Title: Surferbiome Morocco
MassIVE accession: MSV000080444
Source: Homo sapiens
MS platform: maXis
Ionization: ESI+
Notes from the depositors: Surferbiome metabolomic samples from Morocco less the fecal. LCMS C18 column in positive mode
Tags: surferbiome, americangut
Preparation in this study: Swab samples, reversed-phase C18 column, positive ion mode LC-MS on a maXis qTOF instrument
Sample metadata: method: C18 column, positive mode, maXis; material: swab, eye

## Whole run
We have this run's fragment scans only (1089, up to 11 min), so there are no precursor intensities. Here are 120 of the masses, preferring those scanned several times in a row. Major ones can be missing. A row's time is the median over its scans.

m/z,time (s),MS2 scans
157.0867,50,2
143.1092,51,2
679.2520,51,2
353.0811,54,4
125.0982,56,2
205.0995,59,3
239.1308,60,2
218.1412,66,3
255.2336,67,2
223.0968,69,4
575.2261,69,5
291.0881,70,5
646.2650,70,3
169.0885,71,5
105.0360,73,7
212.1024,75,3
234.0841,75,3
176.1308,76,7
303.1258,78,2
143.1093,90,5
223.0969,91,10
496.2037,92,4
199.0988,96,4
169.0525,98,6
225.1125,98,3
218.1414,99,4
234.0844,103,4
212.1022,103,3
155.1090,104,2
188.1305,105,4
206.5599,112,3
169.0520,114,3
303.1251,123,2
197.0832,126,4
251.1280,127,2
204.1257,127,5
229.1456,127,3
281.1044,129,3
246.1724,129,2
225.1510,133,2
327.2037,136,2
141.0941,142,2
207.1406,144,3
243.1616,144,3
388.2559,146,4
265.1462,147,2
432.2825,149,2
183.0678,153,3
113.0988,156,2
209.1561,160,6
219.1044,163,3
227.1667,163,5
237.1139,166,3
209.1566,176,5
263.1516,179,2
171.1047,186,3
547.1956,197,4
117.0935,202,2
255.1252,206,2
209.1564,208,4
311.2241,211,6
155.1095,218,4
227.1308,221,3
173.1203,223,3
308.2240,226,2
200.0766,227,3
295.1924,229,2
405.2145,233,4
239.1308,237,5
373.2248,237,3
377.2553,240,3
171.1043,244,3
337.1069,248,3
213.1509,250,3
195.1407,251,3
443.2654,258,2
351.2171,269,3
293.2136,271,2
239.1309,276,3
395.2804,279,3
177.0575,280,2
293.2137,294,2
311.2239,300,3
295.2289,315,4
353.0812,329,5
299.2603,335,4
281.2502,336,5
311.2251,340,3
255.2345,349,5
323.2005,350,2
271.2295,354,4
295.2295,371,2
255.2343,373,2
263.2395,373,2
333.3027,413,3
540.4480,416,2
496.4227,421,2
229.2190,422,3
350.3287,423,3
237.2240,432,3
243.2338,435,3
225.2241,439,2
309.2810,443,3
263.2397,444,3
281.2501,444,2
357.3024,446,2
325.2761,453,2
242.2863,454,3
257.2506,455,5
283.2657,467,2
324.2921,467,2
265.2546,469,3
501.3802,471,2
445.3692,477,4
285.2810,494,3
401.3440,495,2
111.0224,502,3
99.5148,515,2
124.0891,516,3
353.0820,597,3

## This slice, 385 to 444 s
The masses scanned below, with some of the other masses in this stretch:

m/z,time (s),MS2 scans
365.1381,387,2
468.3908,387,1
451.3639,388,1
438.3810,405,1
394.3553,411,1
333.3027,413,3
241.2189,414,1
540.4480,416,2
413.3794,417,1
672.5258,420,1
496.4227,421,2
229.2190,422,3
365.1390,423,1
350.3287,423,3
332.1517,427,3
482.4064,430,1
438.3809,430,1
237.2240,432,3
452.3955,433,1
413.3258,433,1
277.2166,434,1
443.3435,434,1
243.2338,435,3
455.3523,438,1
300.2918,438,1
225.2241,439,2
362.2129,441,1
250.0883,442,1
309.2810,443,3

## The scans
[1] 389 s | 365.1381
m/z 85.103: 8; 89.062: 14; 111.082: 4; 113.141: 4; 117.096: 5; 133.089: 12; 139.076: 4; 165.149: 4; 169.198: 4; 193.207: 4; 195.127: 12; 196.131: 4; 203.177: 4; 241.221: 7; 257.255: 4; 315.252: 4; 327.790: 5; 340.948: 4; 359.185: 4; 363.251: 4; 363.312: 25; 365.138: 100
Tentative composition C20H22NaO5+. This ion alone may not settle the call.

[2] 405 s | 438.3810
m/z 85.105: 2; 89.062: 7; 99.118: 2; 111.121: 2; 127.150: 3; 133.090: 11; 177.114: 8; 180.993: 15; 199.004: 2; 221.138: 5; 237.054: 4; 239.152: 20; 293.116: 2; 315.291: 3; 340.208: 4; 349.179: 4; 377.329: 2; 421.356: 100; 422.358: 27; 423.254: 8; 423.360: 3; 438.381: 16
Likely formula C23H48O6 ([M+NH4]+, ion C23H52NO6+). Estimated probability 0.94. Class: Organooxygen compounds.
Structure candidates for C23H48O6 [M+NH4]+, most likely first:
- 2-[2-[2-[2-(2-tridecoxyethoxy)ethoxy]ethoxy]ethoxy]ethanol, CCCCCCCCCCCCCOCCOCCOCCOCCOCCO 37%
- CCCCCCCCCCC(C)COCCOCCOCCOCCOCCO (in silico) 3%
- none of these 60%

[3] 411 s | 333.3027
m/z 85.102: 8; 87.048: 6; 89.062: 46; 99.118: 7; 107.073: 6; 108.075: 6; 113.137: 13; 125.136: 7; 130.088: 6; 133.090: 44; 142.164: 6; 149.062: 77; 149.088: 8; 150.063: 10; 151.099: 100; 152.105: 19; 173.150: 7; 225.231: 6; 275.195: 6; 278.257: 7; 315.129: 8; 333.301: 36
Tentative composition C19H41O4+. A better scan would help confirm this. Some main peaks are unassigned, so the spectrum may be mixed.

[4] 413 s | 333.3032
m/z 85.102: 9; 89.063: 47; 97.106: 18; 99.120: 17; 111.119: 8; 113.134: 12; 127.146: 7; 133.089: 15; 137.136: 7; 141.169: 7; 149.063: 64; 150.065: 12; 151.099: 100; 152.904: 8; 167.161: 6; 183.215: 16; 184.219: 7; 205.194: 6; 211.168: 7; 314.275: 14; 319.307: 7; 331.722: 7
Tentative composition C19H41O4+. A better scan would help confirm this. Some main peaks are unassigned, so the spectrum may be mixed.

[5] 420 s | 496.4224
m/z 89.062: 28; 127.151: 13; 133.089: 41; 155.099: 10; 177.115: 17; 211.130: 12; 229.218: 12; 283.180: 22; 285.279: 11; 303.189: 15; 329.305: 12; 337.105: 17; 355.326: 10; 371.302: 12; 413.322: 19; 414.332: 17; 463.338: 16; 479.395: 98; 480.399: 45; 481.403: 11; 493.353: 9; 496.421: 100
Tentative composition C26H58NO7+.

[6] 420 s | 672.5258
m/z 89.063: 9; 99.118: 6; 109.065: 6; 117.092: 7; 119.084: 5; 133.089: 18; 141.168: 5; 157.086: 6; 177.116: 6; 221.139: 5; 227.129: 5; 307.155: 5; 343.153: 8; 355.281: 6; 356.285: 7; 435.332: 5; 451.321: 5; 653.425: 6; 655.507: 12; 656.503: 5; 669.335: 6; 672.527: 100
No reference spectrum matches. No formula scored well. By mass alone: 99.118 C7H15+.

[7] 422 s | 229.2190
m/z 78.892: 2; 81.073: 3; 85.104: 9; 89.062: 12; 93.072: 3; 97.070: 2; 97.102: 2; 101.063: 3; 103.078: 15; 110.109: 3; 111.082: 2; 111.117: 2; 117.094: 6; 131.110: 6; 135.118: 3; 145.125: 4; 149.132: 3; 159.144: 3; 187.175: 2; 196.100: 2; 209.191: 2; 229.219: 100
Likely formula C14H28O2 ([M+H]+, ion C14H29O2+).

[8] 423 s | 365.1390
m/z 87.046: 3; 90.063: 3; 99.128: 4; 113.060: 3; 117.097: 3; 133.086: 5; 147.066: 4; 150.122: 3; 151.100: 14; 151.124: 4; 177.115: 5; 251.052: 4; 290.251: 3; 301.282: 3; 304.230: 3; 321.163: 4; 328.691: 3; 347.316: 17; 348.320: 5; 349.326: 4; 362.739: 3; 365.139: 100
Composition C20H22NaO5+; not identified further. This ion alone may not settle the call.

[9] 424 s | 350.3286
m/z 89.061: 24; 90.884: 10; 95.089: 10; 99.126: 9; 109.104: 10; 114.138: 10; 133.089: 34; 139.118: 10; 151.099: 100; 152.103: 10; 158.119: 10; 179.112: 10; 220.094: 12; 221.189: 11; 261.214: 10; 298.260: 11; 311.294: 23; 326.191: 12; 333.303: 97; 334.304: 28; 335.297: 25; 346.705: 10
[M+NH4]+ of C19H40O4; a weak lead is 2-[2-(2-tridecoxyethoxy)ethoxy]ethanol, CCCCCCCCCCCCCOCCOCCOCCO or something close to it. Estimated probability 0.51.

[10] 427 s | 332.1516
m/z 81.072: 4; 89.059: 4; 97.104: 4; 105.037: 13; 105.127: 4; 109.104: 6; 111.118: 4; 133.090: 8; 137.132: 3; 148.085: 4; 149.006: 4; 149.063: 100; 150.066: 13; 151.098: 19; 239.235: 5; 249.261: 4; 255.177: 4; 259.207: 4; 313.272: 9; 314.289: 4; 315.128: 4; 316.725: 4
Tentative composition C18H22NO5+. Some main peaks are unassigned, so the spectrum may be mixed.

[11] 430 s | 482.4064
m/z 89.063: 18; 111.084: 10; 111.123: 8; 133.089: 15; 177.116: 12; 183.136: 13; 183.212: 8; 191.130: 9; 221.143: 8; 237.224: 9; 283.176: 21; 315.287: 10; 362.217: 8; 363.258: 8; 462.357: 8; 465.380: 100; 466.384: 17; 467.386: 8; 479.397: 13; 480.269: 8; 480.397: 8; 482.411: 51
Likely formula C25H52O7 ([M+NH4]+, ion C25H56NO7+). A better scan would help confirm this. Estimated probability 0.78.
Structure candidates for C25H52O7 [M+NH4]+, most likely first:
- CCCCCCCCCCCCCOCCOCCOCCOCCOCCOCCO 24%
- CC(C)CCCCCCCCCCOCCOCCOCCOCCOCCOCCO 11%
- none of these 65%

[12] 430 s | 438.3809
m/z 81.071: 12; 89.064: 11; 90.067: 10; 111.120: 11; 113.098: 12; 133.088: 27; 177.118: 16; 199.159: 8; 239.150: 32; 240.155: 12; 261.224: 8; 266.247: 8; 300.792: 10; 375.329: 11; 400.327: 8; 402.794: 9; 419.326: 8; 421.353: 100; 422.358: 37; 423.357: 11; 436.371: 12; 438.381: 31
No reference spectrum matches. No formula scored well. Losses from the precursor: NH3 to 421.353. By mass alone: 111.120 C8H15+, 81.071 C6H9+.

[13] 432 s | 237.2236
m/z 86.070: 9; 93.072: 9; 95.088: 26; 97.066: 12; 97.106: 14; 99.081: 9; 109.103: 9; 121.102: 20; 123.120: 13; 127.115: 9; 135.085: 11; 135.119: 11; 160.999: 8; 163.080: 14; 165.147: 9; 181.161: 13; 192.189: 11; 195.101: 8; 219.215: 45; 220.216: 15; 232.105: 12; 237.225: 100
A weak lead: FA 16:1, C16H30O2, [M+H-H2O]+.

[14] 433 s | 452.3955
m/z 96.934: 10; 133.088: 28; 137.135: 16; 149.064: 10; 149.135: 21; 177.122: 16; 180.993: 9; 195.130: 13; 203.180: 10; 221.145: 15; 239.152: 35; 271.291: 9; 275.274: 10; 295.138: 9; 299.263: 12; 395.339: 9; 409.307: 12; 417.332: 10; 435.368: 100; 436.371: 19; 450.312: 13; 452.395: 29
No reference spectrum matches. No formula scored well. Losses from the precursor: NH3 to 435.368. By mass alone: 149.135 C11H17+, 137.135 C10H17+.

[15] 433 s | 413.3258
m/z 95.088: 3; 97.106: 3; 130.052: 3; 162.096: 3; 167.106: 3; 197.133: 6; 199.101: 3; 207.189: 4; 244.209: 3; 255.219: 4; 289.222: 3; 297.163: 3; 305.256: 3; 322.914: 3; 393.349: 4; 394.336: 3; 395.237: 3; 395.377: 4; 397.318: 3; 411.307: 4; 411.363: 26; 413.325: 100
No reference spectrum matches. No formula scored well.

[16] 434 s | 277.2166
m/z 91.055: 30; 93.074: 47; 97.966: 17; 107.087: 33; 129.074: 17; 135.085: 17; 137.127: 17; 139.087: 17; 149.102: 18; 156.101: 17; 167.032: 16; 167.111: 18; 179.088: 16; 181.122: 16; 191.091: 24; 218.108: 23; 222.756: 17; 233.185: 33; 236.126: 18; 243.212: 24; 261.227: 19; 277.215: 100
Composition C16H30NaO2+; not identified further. This ion alone may not settle the call. Some main peaks are unassigned, so the spectrum may be mixed.

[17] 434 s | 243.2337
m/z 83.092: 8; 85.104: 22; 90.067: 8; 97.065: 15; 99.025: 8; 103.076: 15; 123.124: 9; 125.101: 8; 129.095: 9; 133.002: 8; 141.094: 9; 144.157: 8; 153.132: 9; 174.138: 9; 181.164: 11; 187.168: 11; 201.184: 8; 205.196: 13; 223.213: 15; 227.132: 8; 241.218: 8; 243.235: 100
Tentative composition C15H31O2+.

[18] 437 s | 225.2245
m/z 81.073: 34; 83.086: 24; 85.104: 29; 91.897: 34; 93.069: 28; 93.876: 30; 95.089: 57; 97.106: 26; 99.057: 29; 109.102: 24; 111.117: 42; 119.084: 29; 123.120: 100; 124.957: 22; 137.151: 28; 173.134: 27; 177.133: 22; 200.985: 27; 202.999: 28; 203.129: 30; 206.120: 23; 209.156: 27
Composition C15H29O+; not identified further. A better scan would help confirm this. Some main peaks are unassigned, so the spectrum may be mixed.

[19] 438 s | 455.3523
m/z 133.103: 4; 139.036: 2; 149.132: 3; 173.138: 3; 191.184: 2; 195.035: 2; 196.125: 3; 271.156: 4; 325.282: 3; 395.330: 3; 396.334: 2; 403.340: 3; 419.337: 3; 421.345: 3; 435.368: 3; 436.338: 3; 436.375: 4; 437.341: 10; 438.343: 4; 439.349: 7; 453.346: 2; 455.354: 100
Tentative composition C30H47O3+. A better scan would help confirm this.

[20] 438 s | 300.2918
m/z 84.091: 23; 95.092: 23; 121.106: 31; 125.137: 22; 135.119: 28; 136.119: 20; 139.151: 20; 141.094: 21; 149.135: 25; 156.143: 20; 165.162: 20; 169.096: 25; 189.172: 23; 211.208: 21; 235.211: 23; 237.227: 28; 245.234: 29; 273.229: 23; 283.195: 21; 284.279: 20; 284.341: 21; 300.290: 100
Tentative composition C18H38NO2+. Some main peaks are unassigned, so the spectrum may be mixed.

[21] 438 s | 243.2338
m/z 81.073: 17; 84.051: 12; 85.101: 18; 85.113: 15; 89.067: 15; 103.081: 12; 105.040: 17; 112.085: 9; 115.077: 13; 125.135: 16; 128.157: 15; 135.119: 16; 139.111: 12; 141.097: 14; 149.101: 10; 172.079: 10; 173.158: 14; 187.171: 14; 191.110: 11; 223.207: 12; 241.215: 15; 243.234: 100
Tentative composition C15H31O2+.

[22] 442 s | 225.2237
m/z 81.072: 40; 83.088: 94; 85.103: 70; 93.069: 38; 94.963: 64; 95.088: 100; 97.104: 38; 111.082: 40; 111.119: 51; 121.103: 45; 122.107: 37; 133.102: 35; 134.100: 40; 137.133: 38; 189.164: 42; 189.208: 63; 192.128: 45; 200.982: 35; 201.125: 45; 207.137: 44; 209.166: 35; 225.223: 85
Composition C15H29O+; not identified further. A better scan would help confirm this. Some main peaks are unassigned, so the spectrum may be mixed.

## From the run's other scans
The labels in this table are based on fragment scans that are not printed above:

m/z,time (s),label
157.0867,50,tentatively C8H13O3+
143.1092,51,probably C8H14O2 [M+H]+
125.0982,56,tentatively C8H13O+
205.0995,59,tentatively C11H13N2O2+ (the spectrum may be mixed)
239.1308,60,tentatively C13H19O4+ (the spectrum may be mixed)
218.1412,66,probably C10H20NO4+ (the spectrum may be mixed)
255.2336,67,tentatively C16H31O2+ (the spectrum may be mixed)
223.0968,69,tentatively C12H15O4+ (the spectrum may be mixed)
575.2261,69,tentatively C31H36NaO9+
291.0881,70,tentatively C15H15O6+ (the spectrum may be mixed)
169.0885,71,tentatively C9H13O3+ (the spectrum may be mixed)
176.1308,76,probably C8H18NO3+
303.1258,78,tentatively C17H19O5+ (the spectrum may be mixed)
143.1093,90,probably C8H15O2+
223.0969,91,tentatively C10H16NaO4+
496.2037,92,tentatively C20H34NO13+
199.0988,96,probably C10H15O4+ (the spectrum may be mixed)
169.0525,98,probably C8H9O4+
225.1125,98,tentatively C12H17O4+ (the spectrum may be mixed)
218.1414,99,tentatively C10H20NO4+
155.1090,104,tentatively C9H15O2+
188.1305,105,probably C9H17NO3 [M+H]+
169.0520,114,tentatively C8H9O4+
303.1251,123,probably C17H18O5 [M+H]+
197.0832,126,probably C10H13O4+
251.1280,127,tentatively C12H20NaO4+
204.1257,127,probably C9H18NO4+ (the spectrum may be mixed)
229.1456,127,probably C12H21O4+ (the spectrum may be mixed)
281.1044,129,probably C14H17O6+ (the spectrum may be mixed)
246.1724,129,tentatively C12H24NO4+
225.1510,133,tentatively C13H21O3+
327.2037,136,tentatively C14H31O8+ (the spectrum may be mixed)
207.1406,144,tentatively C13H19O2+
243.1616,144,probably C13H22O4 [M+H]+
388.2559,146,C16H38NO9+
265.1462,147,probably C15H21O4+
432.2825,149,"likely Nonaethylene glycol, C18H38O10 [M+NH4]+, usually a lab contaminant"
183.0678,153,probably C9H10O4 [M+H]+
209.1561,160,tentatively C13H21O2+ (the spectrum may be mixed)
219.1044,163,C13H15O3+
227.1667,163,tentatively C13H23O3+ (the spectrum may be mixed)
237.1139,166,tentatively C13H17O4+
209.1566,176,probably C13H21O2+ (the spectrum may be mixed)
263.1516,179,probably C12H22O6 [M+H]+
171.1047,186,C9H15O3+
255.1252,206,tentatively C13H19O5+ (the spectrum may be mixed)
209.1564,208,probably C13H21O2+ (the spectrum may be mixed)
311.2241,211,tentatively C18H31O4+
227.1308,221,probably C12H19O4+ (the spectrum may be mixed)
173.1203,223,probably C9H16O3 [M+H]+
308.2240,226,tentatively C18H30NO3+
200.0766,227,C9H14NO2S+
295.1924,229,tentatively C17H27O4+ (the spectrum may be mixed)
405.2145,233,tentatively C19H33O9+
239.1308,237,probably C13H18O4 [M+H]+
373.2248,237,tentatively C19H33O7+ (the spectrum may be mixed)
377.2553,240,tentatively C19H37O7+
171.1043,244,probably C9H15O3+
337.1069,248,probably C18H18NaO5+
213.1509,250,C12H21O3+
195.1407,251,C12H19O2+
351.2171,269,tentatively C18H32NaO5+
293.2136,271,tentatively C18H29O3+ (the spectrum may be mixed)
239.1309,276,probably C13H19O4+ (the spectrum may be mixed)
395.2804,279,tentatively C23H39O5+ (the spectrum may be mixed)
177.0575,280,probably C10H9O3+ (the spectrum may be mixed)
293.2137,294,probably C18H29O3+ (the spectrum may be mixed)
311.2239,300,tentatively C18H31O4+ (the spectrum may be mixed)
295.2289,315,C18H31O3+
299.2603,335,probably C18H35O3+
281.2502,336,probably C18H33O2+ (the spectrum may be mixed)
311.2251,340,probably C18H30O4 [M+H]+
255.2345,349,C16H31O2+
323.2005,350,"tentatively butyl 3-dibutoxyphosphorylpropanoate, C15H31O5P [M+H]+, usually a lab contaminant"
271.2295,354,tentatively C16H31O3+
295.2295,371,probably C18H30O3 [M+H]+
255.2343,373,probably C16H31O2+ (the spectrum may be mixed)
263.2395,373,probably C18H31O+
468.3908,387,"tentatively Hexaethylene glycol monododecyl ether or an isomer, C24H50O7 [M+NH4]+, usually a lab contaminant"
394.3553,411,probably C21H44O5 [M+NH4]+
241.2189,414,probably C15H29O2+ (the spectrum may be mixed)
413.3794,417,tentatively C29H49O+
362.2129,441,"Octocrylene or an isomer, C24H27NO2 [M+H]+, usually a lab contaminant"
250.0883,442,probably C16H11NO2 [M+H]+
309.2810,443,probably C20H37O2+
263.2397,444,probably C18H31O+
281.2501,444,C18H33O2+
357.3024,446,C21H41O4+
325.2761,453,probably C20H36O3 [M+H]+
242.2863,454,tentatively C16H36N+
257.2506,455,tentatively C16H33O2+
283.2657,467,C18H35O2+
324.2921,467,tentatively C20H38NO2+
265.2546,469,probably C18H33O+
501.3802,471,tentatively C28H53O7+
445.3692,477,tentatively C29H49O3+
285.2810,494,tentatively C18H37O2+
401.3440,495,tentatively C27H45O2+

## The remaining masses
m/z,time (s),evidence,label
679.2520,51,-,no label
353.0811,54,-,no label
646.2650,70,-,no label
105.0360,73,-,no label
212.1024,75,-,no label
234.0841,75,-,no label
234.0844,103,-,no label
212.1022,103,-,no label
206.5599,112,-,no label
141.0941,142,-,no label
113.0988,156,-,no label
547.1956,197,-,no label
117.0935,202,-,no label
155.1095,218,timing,probably [M+H-H2O]+ of the molecule that gives 173.1203 (C9H16O3)
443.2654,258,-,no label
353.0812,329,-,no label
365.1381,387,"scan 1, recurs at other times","tentatively C20H22NaO5+ (perhaps background, or a peak's tail)"
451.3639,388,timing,"probably [M+H]+ of the molecule that gives 468.3908 (tentatively Hexaethylene glycol monododecyl ether or an isomer), usually a lab contaminant"
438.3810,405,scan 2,probably C23H48O6 [M+NH4]+
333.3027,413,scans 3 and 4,tentatively C19H41O4+ (the spectrum may be mixed)
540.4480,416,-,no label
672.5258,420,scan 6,no label
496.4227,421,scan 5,tentatively C26H58NO7+
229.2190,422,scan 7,probably C14H28O2 [M+H]+
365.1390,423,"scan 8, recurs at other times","probably C20H22NaO5+ (perhaps background, or a peak's tail)"
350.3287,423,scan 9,"tentatively 2-[2-(2-tridecoxyethoxy)ethoxy]ethanol or an isomer, C19H40O4 [M+NH4]+, usually a lab contaminant"
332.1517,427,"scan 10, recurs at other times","tentatively C18H22NO5+ (the spectrum may be mixed) (perhaps background, or a peak's tail)"
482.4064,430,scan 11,probably C25H52O7 [M+NH4]+
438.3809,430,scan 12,no label
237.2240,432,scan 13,"tentatively FA 16:1, C16H30O2 [M+H-H2O]+"
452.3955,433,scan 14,no label
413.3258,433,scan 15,no label
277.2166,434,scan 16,probably C16H30NaO2+ (the spectrum may be mixed)
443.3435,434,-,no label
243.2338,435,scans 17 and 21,tentatively C15H31O2+
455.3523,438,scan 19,tentatively C30H47O3+
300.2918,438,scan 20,tentatively C18H38NO2+ (the spectrum may be mixed)
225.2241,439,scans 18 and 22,probably C15H29O+ (the spectrum may be mixed)
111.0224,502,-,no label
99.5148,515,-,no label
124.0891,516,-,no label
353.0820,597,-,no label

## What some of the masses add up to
- At 223 s, 2 masses probably come from one molecule, C9H16O3: 173.1203 [M+H]+ and 155.1095 [M+H-H2O]+.
- At 387 s, 2 masses probably come from one molecule, tentatively Hexaethylene glycol monododecyl ether or an isomer (C24H50O7), usually a lab contaminant: 468.3908 [M+NH4]+ and 451.3639 [M+H]+.